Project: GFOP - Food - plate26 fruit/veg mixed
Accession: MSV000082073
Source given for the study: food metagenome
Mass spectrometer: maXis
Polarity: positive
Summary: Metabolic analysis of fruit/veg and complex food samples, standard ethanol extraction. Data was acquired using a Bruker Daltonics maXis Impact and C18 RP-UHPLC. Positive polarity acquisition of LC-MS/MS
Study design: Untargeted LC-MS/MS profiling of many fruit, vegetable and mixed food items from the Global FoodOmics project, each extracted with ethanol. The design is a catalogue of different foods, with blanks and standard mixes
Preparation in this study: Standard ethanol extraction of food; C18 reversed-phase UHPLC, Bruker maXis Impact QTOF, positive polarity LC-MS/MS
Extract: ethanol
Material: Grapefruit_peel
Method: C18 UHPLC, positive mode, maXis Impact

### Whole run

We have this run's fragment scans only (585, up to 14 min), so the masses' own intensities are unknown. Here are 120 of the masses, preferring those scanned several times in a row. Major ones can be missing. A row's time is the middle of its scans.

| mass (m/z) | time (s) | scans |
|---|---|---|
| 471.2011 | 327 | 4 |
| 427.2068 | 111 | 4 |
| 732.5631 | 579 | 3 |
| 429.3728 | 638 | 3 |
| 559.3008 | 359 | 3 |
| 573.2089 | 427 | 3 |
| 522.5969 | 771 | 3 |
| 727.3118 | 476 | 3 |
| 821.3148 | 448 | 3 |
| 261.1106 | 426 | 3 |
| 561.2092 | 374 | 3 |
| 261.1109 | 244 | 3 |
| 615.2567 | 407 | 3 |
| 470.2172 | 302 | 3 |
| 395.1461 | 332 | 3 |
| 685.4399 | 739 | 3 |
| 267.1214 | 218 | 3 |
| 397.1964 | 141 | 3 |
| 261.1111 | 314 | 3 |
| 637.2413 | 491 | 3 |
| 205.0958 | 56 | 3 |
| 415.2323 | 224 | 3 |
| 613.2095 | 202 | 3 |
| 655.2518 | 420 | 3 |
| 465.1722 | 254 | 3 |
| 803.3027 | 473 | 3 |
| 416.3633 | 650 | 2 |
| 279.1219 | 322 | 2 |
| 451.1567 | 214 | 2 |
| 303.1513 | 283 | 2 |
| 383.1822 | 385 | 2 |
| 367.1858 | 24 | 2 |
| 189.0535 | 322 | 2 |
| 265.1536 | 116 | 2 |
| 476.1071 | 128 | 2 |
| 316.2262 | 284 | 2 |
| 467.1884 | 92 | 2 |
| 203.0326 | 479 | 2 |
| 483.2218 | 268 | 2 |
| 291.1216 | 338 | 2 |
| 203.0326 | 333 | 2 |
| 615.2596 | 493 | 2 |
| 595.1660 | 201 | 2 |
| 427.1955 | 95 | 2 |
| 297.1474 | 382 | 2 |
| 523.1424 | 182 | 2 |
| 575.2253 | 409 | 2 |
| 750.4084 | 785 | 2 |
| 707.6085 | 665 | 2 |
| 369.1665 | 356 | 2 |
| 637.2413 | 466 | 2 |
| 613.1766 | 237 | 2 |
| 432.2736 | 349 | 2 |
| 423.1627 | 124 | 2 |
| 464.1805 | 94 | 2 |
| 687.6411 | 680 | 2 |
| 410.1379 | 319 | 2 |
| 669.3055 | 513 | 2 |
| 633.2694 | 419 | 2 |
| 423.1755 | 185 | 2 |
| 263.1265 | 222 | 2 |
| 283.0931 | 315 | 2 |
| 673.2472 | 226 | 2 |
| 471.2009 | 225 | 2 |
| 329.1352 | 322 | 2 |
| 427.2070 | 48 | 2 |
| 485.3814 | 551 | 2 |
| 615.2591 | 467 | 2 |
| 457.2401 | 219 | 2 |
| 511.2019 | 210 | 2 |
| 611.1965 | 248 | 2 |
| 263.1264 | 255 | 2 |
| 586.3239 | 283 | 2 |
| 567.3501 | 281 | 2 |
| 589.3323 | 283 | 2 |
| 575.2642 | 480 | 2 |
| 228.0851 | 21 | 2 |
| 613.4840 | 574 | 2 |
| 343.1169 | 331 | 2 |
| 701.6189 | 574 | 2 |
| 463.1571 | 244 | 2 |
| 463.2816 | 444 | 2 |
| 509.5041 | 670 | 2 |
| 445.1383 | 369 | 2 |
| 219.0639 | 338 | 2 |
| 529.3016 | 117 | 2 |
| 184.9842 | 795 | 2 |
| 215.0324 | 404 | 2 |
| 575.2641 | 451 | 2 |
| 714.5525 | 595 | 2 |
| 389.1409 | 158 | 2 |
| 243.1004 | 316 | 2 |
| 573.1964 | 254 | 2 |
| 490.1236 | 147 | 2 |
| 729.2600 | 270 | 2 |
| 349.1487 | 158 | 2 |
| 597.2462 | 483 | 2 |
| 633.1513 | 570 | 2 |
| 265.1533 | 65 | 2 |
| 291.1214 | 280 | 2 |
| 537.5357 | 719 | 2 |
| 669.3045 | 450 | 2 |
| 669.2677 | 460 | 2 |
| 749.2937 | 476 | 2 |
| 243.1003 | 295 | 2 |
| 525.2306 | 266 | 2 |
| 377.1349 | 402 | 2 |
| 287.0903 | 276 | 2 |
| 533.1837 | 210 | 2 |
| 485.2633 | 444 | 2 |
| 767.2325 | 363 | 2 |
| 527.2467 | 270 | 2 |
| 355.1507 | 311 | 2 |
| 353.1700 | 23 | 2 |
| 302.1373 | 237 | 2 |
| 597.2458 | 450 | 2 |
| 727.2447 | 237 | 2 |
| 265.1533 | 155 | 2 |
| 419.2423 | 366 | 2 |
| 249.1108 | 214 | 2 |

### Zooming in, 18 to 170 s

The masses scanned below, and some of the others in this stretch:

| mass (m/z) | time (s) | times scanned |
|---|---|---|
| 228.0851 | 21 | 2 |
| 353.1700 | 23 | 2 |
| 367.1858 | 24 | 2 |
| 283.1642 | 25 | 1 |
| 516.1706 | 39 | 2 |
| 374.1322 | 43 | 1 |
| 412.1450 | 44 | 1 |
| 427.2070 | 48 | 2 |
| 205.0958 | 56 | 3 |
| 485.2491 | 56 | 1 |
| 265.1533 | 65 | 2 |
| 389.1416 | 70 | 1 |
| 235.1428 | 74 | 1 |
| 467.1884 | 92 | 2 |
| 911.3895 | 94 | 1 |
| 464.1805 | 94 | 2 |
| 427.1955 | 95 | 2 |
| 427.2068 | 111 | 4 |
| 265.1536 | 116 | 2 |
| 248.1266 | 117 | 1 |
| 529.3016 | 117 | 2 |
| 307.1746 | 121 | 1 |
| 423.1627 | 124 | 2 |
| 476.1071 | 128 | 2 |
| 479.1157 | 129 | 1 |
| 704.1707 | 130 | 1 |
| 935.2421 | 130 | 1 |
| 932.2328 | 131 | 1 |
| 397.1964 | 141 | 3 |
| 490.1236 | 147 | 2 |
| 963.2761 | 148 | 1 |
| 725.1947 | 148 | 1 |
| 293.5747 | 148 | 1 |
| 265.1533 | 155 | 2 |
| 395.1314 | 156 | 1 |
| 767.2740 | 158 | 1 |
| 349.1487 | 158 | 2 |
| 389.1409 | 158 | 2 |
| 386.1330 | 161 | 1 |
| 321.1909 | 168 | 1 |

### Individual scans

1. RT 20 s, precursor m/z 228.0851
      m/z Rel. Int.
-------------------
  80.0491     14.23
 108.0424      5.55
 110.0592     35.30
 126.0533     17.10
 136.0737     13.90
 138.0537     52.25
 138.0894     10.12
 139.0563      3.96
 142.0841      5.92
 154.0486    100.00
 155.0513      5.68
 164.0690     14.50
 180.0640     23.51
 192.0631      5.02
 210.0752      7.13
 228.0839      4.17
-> The ion is C10H14NO5+.
Fragment ions:
  80.0491 C5H6N+
  108.0424 C6H6NO+
  110.0592 C6H8NO+
  126.0533 C6H8NO2+
  136.0737 C8H10NO+
  138.0537 C7H8NO2+
  138.0894 C8H12NO+
  142.0841 C7H12NO2+
  154.0486 C7H8NO3+
  164.0690 C9H10NO2+
  180.0640 C9H10NO3+
  192.0631 C10H10NO3+
  210.0752 C10H12NO4+
  228.0839 precursor

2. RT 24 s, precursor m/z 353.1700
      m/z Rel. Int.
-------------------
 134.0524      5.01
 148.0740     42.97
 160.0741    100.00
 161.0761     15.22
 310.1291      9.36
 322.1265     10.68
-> Tentatively CNCCc1c[nH]c2ccc(OC3OC(CO)C(O)C(O)C3O)cc12 or a related isomer (C17H24N2O6, [M+H]+). Class: Organooxygen compounds.
Fragment ions:
  148.0740 C9H10NO+
  160.0741 C10H10NO+
  322.1265 C16H20NO6+

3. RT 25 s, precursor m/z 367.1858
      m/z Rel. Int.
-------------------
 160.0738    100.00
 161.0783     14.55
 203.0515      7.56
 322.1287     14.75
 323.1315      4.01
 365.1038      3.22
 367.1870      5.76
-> Tentatively CN(C)CCc1c[nH]c2ccc(OC3OC(CO)C(O)C(O)C3O)cc12 or a related isomer (C18H26N2O6, [M+H]+).
Fragment ions:
  160.0738 C10H10NO+
  203.0515 C8H11O6+
  322.1287 C16H20NO6+
  367.1870 precursor

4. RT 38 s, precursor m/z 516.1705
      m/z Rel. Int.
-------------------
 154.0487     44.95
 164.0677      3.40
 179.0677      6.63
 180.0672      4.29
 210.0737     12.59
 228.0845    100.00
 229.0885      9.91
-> Ranked ion formulas (unconfirmed): C22H30NO13+ 0.50.

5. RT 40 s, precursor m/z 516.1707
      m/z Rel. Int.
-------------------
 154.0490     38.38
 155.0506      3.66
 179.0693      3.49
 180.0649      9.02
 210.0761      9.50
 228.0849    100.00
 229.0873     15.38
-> Ranked ion formulas (unconfirmed): C22H30NO13+ 0.47.

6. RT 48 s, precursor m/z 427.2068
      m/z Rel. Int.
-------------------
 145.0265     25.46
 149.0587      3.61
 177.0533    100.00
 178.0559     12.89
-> C20H31N2O8+; most likely C20H30N2O8 as [M+H]+. No structure assigned. Class: Cinnamic acids and derivatives.
Fragment ions:
  145.0265 C9H5O2+
  177.0533 C10H9O3+
Ranked candidates for C20H30N2O8 [M+H]+:
  COc1cc(C=CC(=O)NCCCCNCC(=O)C(O)C(O)C(O)CO)ccc1O (in silico), p=0.21
  not listed, p=0.79

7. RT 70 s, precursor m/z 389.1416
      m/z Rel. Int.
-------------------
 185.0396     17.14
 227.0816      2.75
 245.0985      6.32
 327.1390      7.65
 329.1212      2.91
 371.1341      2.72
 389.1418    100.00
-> C15H26NaO10+; most likely C15H26O10 as [M+Na]+. No structure assigned.
Fragment ions:
  185.0396 C6H10NaO5+
  327.1390 C14H24NaO7+
  329.1212 C15H21O8+
  389.1418 precursor
Ranked candidates for C15H26O10 [M+Na]+:
  CC(C)OC1OC(COC(=O)CC(C)(O)CC(=O)O)C(O)C(O)C1O, p=0.13
  CC(C)OC1OC(CO)C(OC(=O)CC(C)(O)CC(=O)O)C(O)C1O, p=0.13
  not listed, p=0.74

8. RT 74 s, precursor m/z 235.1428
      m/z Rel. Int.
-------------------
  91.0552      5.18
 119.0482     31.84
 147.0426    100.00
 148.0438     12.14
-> Tentatively Coumaroyl putrescin, NCCCCNC(=O)C=Cc1ccc(O)cc1 (C13H18N2O2, [M+H]+). Class: Cinnamic acids and derivatives.
Fragment ions:
  119.0482 C8H7O+
  147.0426 C9H7O2+
Ranked candidates for C13H18N2O2 [M+H]+:
  Coumaroyl putrescin, NCCCCNC(=O)C=Cc1ccc(O)cc1, p=0.58
  not listed, p=0.42

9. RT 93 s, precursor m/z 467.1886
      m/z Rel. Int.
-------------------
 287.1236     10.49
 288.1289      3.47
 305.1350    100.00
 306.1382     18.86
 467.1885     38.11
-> C21H32NaO10+; most likely C21H32O10 as [M+Na]+. No structure assigned.
Fragment ions:
  287.1236 C15H20NaO4+
  467.1885 precursor

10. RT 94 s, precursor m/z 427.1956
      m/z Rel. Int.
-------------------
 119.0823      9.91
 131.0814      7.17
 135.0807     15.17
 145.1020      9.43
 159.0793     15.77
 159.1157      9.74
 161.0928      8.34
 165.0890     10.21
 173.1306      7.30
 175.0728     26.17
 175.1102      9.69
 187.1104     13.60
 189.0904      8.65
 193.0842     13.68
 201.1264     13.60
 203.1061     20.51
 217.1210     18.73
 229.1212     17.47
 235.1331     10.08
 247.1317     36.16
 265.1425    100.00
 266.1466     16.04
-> C21H31O9+; most likely C21H30O9 as [M+H]+. No structure assigned.
Fragment ions:
  135.0807 C9H11O+
  159.0793 C11H11O+
  159.1157 C12H15+
  165.0890 C10H13O2+
  173.1306 C13H17+
  175.0728 C11H11O2+
  175.1102 C12H15O+
  187.1104 C13H15O+
  189.0904 C12H13O2+
  193.0842 C11H13O3+
  201.1264 C14H17O+
  203.1061 C13H15O2+
  217.1210 C14H17O2+
  229.1212 C15H17O2+
  235.1331 C14H19O3+
  247.1317 C15H19O3+
  265.1425 C15H21O4+

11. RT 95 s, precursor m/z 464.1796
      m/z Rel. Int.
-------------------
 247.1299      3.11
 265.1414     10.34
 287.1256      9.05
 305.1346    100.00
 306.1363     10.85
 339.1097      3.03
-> Ranked ion formulas (unconfirmed): C25H26N3O6+ 0.22.

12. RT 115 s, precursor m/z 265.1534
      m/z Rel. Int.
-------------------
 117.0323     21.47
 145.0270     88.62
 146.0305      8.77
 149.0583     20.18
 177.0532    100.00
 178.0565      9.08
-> Level 2: Feruloylputrescine | C14H20N2O3 | [M+H]+ | COc1cc(C=CC(=O)NCCCCN)ccc1O.
Fragment ions:
  117.0323 C8H5O+
  145.0270 C9H5O2+
  149.0583 C9H9O2+ (piece *C=Cc1ccc(O)c(OC)c1)
  177.0532 C10H9O3+ feruloyl acylium

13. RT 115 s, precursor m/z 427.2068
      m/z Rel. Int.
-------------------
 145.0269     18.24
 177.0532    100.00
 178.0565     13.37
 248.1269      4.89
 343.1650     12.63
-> C20H31N2O8+; most likely C20H30N2O8 as [M+H]+. No structure assigned. Class: Cinnamic acids and derivatives.
Fragment ions:
  145.0269 C9H5O2+
  177.0532 C10H9O3+
  248.1269 C14H18NO3+
  343.1650 C19H23N2O4+
Ranked candidates for C20H30N2O8 [M+H]+:
  COc1cc(C=CC(=O)NCCCCNCC(=O)C(O)C(O)C(O)CO)ccc1O (in silico), p=0.21
  not listed, p=0.79

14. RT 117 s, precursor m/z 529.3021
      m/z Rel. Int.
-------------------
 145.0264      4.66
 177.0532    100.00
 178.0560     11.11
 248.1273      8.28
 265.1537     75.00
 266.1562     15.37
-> Appears at about the same time as scan 12, and together they fit one molecule, C14H20N2O3, as [M+H]+ there and [2M+H]+ here. So this ion is probably C28H41N4O6+.
Fragment ions:
  145.0264 C9H5O2+
  177.0532 C10H9O3+
  248.1273 C14H18NO3+
  265.1537 C14H21N2O3+

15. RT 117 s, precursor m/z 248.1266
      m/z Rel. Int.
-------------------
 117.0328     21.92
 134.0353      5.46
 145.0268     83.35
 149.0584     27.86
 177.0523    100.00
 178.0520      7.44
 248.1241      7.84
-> The ion is C14H18NO3+. Class: Cinnamic acids and derivatives.
Fragment ions:
  117.0328 C8H5O+
  145.0268 C9H5O2+
  149.0584 C9H9O2+
  177.0523 C10H9O3+
  248.1241 precursor

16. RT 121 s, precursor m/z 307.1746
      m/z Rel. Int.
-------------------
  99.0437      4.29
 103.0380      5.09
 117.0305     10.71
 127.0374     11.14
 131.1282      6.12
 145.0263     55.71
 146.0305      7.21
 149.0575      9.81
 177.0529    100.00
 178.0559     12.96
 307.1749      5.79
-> Level 3: C15H22N4O3 | [M+H]+ | Feruloyl agmatine or isomer | COc1cc(C=CC(=O)NCCCCN=C(N)N)ccc1O. Belongs to Phenylpropanoids and polyketides > Cinnamic acids and derivatives.
Fragment ions:
  131.1282 C5H15N4+
  145.0263 C9H5O2+
  149.0575 C9H9O2+
  177.0529 C10H9O3+
  307.1749 precursor

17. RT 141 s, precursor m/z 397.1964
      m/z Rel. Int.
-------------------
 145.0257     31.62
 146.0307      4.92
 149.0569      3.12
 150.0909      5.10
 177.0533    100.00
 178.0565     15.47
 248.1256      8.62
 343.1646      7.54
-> C19H29N2O7+; most likely C19H28N2O7 as [M+H]+. No structure assigned.
Fragment ions:
  145.0257 C9H5O2+
  150.0909 C9H12NO+
  177.0533 C10H9O3+
  248.1256 C14H18NO3+
  343.1646 C19H23N2O4+

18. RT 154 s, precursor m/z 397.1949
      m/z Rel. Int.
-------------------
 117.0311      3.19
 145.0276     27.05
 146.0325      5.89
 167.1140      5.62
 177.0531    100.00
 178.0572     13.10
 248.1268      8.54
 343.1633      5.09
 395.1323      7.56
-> C19H29N2O7+; most likely C19H28N2O7 as [M+H]+. No structure assigned.
Fragment ions:
  145.0276 C9H5O2+
  177.0531 C10H9O3+
  248.1268 C14H18NO3+
  343.1633 C19H23N2O4+

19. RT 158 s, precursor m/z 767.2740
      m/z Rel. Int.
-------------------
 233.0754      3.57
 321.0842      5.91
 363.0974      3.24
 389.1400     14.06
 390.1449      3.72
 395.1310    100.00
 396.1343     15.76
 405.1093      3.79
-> The ion is C34H48NaO18+. Class: Organooxygen compounds.

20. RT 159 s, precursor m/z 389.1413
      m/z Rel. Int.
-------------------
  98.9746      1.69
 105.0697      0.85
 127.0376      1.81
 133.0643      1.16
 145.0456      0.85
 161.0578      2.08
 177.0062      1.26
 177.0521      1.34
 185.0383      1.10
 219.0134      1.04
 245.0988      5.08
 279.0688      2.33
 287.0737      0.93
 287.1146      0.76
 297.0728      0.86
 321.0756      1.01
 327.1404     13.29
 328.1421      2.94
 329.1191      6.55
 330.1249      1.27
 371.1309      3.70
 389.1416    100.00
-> C15H26NaO10+; most likely C15H26O10 as [M+Na]+. No structure assigned.
Fragment ions:
  105.0697 C8H9+
  127.0376 C6H7O3+
  133.0643 C9H9O+
  145.0456 C4H10NaO4+
  161.0578 C10H9O2+
  219.0134 C7H7O8+
  321.0756 C10H18NaO10+
  327.1404 C14H24NaO7+
  371.1309 C15H24NaO9+
  389.1416 precursor
Ranked candidates for C15H26O10 [M+Na]+:
  CC(C)OC1OC(COC(=O)CC(C)(O)CC(=O)O)C(O)C(O)C1O, p=0.37
  CC(C)OC1OC(CO)C(OC(=O)CC(C)(O)CC(=O)O)C(O)C1O, p=0.10
  not listed, p=0.53

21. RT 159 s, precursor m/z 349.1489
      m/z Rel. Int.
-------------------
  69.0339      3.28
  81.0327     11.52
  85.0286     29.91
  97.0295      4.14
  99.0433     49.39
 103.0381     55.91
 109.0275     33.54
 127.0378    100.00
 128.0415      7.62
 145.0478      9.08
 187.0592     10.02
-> The ion is C15H25O9+.
Fragment ions:
  81.0327 C5H5O+
  85.0286 C4H5O2+
  99.0433 C5H7O2+
  103.0381 C4H7O3+
  109.0275 C6H5O2+
  127.0378 C6H7O3+
  145.0478 C6H9O4+
  187.0592 C8H11O5+

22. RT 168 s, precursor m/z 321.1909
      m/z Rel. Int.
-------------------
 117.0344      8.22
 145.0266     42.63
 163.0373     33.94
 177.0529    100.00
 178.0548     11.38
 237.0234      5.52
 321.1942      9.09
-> C16H25N4O3+; most likely C16H24N4O3 as [M+H]+. No structure assigned. Class: Cinnamic acids and derivatives.
Fragment ions:
  145.0266 C9H5O2+
  163.0373 C9H7O3+
  177.0529 C10H9O3+
Ranked candidates for C16H24N4O3 [M+H]+:
  CN=C(N)NCCCCNC(=O)C=Cc1ccc(O)c(OC)c1 (in silico), p=0.20
  not listed, p=0.80

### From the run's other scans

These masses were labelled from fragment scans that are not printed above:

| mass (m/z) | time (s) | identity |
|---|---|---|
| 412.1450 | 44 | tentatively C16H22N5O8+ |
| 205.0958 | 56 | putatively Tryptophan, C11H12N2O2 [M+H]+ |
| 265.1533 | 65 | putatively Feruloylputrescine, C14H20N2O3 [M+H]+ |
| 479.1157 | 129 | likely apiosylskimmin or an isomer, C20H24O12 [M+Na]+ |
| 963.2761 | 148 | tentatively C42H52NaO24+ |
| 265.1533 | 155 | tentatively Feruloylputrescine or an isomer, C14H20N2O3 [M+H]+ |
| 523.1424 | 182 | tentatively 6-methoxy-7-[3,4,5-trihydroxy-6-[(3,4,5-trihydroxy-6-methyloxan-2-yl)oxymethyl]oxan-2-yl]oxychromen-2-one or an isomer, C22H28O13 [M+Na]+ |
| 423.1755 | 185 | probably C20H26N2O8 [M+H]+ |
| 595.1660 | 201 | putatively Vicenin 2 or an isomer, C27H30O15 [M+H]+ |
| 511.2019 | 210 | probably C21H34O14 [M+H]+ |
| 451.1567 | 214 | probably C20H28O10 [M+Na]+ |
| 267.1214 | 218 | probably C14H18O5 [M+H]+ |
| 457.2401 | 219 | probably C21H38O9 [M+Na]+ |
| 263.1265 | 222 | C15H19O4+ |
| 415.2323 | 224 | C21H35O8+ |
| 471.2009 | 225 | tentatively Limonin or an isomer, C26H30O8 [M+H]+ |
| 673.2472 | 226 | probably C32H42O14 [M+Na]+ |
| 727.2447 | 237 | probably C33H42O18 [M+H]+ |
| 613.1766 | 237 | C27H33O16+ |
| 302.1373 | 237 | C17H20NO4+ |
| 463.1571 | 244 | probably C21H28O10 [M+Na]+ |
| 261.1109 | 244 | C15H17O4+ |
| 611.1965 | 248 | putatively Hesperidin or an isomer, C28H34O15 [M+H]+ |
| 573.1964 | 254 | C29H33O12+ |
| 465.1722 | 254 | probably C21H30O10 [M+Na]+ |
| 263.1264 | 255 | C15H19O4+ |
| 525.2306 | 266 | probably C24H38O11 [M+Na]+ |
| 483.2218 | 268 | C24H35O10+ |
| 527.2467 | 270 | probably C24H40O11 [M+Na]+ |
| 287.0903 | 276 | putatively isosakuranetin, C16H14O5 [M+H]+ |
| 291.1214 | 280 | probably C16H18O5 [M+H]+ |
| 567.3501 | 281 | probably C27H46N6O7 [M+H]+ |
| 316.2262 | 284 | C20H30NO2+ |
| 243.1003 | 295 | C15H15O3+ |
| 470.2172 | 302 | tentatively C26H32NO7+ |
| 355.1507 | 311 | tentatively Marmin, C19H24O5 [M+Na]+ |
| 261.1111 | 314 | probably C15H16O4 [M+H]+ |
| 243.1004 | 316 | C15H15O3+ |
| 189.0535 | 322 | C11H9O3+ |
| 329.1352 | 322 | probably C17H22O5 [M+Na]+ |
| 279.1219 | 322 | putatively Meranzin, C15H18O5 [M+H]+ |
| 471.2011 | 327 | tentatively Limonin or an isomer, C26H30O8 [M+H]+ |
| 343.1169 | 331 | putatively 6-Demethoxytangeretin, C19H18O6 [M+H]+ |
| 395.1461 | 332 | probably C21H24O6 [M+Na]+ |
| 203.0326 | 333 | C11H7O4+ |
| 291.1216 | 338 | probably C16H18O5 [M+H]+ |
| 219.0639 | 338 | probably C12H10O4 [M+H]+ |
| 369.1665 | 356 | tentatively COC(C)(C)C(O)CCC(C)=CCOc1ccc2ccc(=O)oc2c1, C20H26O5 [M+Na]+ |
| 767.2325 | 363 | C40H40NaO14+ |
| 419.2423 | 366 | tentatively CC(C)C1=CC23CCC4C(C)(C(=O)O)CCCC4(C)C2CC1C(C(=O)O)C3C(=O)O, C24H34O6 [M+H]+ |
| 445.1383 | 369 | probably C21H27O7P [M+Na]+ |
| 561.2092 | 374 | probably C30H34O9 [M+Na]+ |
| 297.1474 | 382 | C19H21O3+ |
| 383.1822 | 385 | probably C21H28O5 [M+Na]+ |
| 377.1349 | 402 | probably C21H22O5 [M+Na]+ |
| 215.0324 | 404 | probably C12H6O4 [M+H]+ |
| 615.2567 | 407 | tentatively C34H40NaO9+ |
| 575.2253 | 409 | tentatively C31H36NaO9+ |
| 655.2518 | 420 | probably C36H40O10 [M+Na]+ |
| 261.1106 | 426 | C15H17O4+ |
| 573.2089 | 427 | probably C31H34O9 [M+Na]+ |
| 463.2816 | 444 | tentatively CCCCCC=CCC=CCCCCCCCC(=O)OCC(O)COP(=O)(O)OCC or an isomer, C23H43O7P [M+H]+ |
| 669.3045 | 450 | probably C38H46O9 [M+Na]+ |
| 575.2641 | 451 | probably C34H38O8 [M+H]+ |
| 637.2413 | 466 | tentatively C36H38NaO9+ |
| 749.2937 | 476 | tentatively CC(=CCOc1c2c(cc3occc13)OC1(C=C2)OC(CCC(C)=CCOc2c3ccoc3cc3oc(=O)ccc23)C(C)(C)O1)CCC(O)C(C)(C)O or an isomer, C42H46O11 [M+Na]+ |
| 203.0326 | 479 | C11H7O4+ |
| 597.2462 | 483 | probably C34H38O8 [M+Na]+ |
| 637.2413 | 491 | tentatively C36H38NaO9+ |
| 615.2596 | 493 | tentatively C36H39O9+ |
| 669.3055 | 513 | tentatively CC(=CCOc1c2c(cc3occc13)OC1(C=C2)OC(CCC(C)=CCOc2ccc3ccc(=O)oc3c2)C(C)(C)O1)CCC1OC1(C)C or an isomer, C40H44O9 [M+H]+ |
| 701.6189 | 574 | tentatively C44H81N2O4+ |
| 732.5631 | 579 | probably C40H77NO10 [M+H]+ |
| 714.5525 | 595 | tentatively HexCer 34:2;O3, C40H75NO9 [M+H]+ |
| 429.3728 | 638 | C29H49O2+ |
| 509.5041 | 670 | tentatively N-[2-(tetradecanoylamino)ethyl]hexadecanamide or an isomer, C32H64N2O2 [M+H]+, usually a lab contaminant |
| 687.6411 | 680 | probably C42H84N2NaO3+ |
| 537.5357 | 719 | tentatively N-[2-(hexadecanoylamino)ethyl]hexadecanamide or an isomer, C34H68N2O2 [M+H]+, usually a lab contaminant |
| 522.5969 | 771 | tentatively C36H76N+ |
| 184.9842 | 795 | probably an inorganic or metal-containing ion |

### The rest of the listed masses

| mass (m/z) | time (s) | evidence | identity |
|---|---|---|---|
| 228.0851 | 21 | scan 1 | C10H14NO5+ |
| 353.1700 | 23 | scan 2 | tentatively CNCCc1c[nH]c2ccc(OC3OC(CO)C(O)C(O)C3O)cc12 or an isomer, C17H24N2O6 [M+H]+ |
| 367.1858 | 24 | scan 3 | tentatively CN(C)CCc1c[nH]c2ccc(OC3OC(CO)C(O)C(O)C3O)cc12 or an isomer, C18H26N2O6 [M+H]+ |
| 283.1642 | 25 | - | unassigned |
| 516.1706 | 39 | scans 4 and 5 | unassigned |
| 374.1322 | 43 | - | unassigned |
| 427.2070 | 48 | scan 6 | probably C20H30N2O8 [M+H]+ |
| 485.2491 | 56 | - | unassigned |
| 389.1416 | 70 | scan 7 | probably C15H26O10 [M+Na]+ |
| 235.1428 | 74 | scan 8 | tentatively Coumaroyl putrescin, C13H18N2O2 [M+H]+ |
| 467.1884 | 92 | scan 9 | probably C21H32O10 [M+Na]+ |
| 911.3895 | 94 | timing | probably [2M+Na]+ of the molecule that gives 467.1884 (C21H32O10) |
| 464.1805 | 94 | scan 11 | unassigned |
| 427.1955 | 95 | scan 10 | probably C21H30O9 [M+H]+ |
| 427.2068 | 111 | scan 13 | probably C20H30N2O8 [M+H]+ |
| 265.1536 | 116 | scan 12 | putatively Feruloylputrescine, C14H20N2O3 [M+H]+ |
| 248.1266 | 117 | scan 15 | C14H18NO3+ |
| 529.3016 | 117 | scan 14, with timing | probably [2M+H]+ of the molecule that gives 265.1536 (putatively Feruloylputrescine) |
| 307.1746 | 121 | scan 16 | tentatively Feruloyl agmatine or an isomer, C15H22N4O3 [M+H]+ |
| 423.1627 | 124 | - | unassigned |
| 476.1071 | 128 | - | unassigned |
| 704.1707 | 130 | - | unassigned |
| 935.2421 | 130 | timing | probably [2M+Na]+ of the molecule that gives 479.1157 (likely apiosylskimmin or an isomer) |
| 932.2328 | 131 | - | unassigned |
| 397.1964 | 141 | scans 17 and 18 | probably C19H28N2O7 [M+H]+ |
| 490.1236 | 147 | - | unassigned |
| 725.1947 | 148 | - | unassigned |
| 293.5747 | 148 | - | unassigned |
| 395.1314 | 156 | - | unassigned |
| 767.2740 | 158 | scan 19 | C34H48NaO18+ |
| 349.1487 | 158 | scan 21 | C15H25O9+ |
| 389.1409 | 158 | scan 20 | probably C15H26O10 [M+Na]+ |
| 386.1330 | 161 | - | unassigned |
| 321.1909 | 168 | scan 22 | probably C16H24N4O3 [M+H]+ |
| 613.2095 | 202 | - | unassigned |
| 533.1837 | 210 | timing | probably [M+Na]+ of the molecule that gives 511.2019 (C21H34O14) |
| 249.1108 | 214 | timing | probably [M+H-H2O]+ of the molecule that gives 267.1214 (C14H18O5) |
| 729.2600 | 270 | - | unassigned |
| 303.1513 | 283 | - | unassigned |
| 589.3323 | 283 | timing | probably [M+Na]+ of the molecule that gives 567.3501 (C27H46N6O7) |
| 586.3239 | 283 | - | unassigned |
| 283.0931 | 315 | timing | probably [M+Na]+ of the molecule that gives 261.1111 (C15H16O4) |
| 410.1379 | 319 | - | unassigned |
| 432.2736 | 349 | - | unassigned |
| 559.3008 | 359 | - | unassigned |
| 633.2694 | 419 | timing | probably [M+H]+ of the molecule that gives 655.2518 (C36H40O10) |
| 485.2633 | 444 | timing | probably [M+Na]+ of the molecule that gives 463.2816 (tentatively CCCCCC=CCC=CCCCCCCCC(=O)OCC(O)COP(=O)(O)OCC or an isomer) |
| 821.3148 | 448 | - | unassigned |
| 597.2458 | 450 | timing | probably [M+Na]+ of the molecule that gives 575.2641 (C34H38O8) |
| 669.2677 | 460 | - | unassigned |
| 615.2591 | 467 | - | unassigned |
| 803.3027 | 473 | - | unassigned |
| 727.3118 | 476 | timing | probably [M+H]+ of the molecule that gives 749.2937 (C42H46O11) |
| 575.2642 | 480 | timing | probably [M+H]+ of the molecule that gives 597.2462 (C34H38O8) |
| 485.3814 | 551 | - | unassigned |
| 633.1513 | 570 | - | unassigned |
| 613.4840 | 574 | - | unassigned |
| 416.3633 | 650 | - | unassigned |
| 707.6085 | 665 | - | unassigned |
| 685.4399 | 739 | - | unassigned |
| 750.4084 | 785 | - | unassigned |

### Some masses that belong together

- At 92 s, 2 masses probably come from one molecule, C21H32O10: 467.1884 [M+Na]+ and 911.3895 [2M+Na]+.
- At 116 s, 2 masses probably come from one molecule, putatively Feruloylputrescine (C14H20N2O3): 265.1536 [M+H]+ and 529.3016 [2M+H]+.
- At 129 s, 2 masses probably come from one molecule, likely apiosylskimmin or an isomer (C20H24O12): 479.1157 [M+Na]+ and 935.2421 [2M+Na]+.
- At 210 s, 2 masses probably come from one molecule, C21H34O14: 511.2019 [M+H]+ and 533.1837 [M+Na]+.
- At 218 s, 2 masses probably come from one molecule, C14H18O5: 267.1214 [M+H]+ and 249.1108 [M+H-H2O]+.
- At 281 s, 2 masses probably come from one molecule, C27H46N6O7: 567.3501 [M+H]+ and 589.3323 [M+Na]+.
- At 314 s, 2 masses probably come from one molecule, C15H16O4: 261.1111 [M+H]+ and 283.0931 [M+Na]+.
- At 420 s, 2 masses probably come from one molecule, C36H40O10: 655.2518 [M+Na]+ and 633.2694 [M+H]+.
- At 444 s, 2 masses probably come from one molecule, tentatively CCCCCC=CCC=CCCCCCCCC(=O)OCC(O)COP(=O)(O)OCC or an isomer (C23H43O7P): 463.2816 [M+H]+ and 485.2633 [M+Na]+.
- At 451 s, 2 masses probably come from one molecule, C34H38O8: 575.2641 [M+H]+ and 597.2458 [M+Na]+.
- At 476 s, 2 masses probably come from one molecule, tentatively CC(=CCOc1c2c(cc3occc13)OC1(C=C2)OC(CCC(C)=CCOc2c3ccoc3cc3oc(=O)ccc23)C(C)(C)O1)CCC(O)C(C)(C)O or an isomer (C42H46O11): 749.2937 [M+Na]+ and 727.3118 [M+H]+.
- At 483 s, 2 masses probably come from one molecule, C34H38O8: 597.2462 [M+Na]+ and 575.2642 [M+H]+.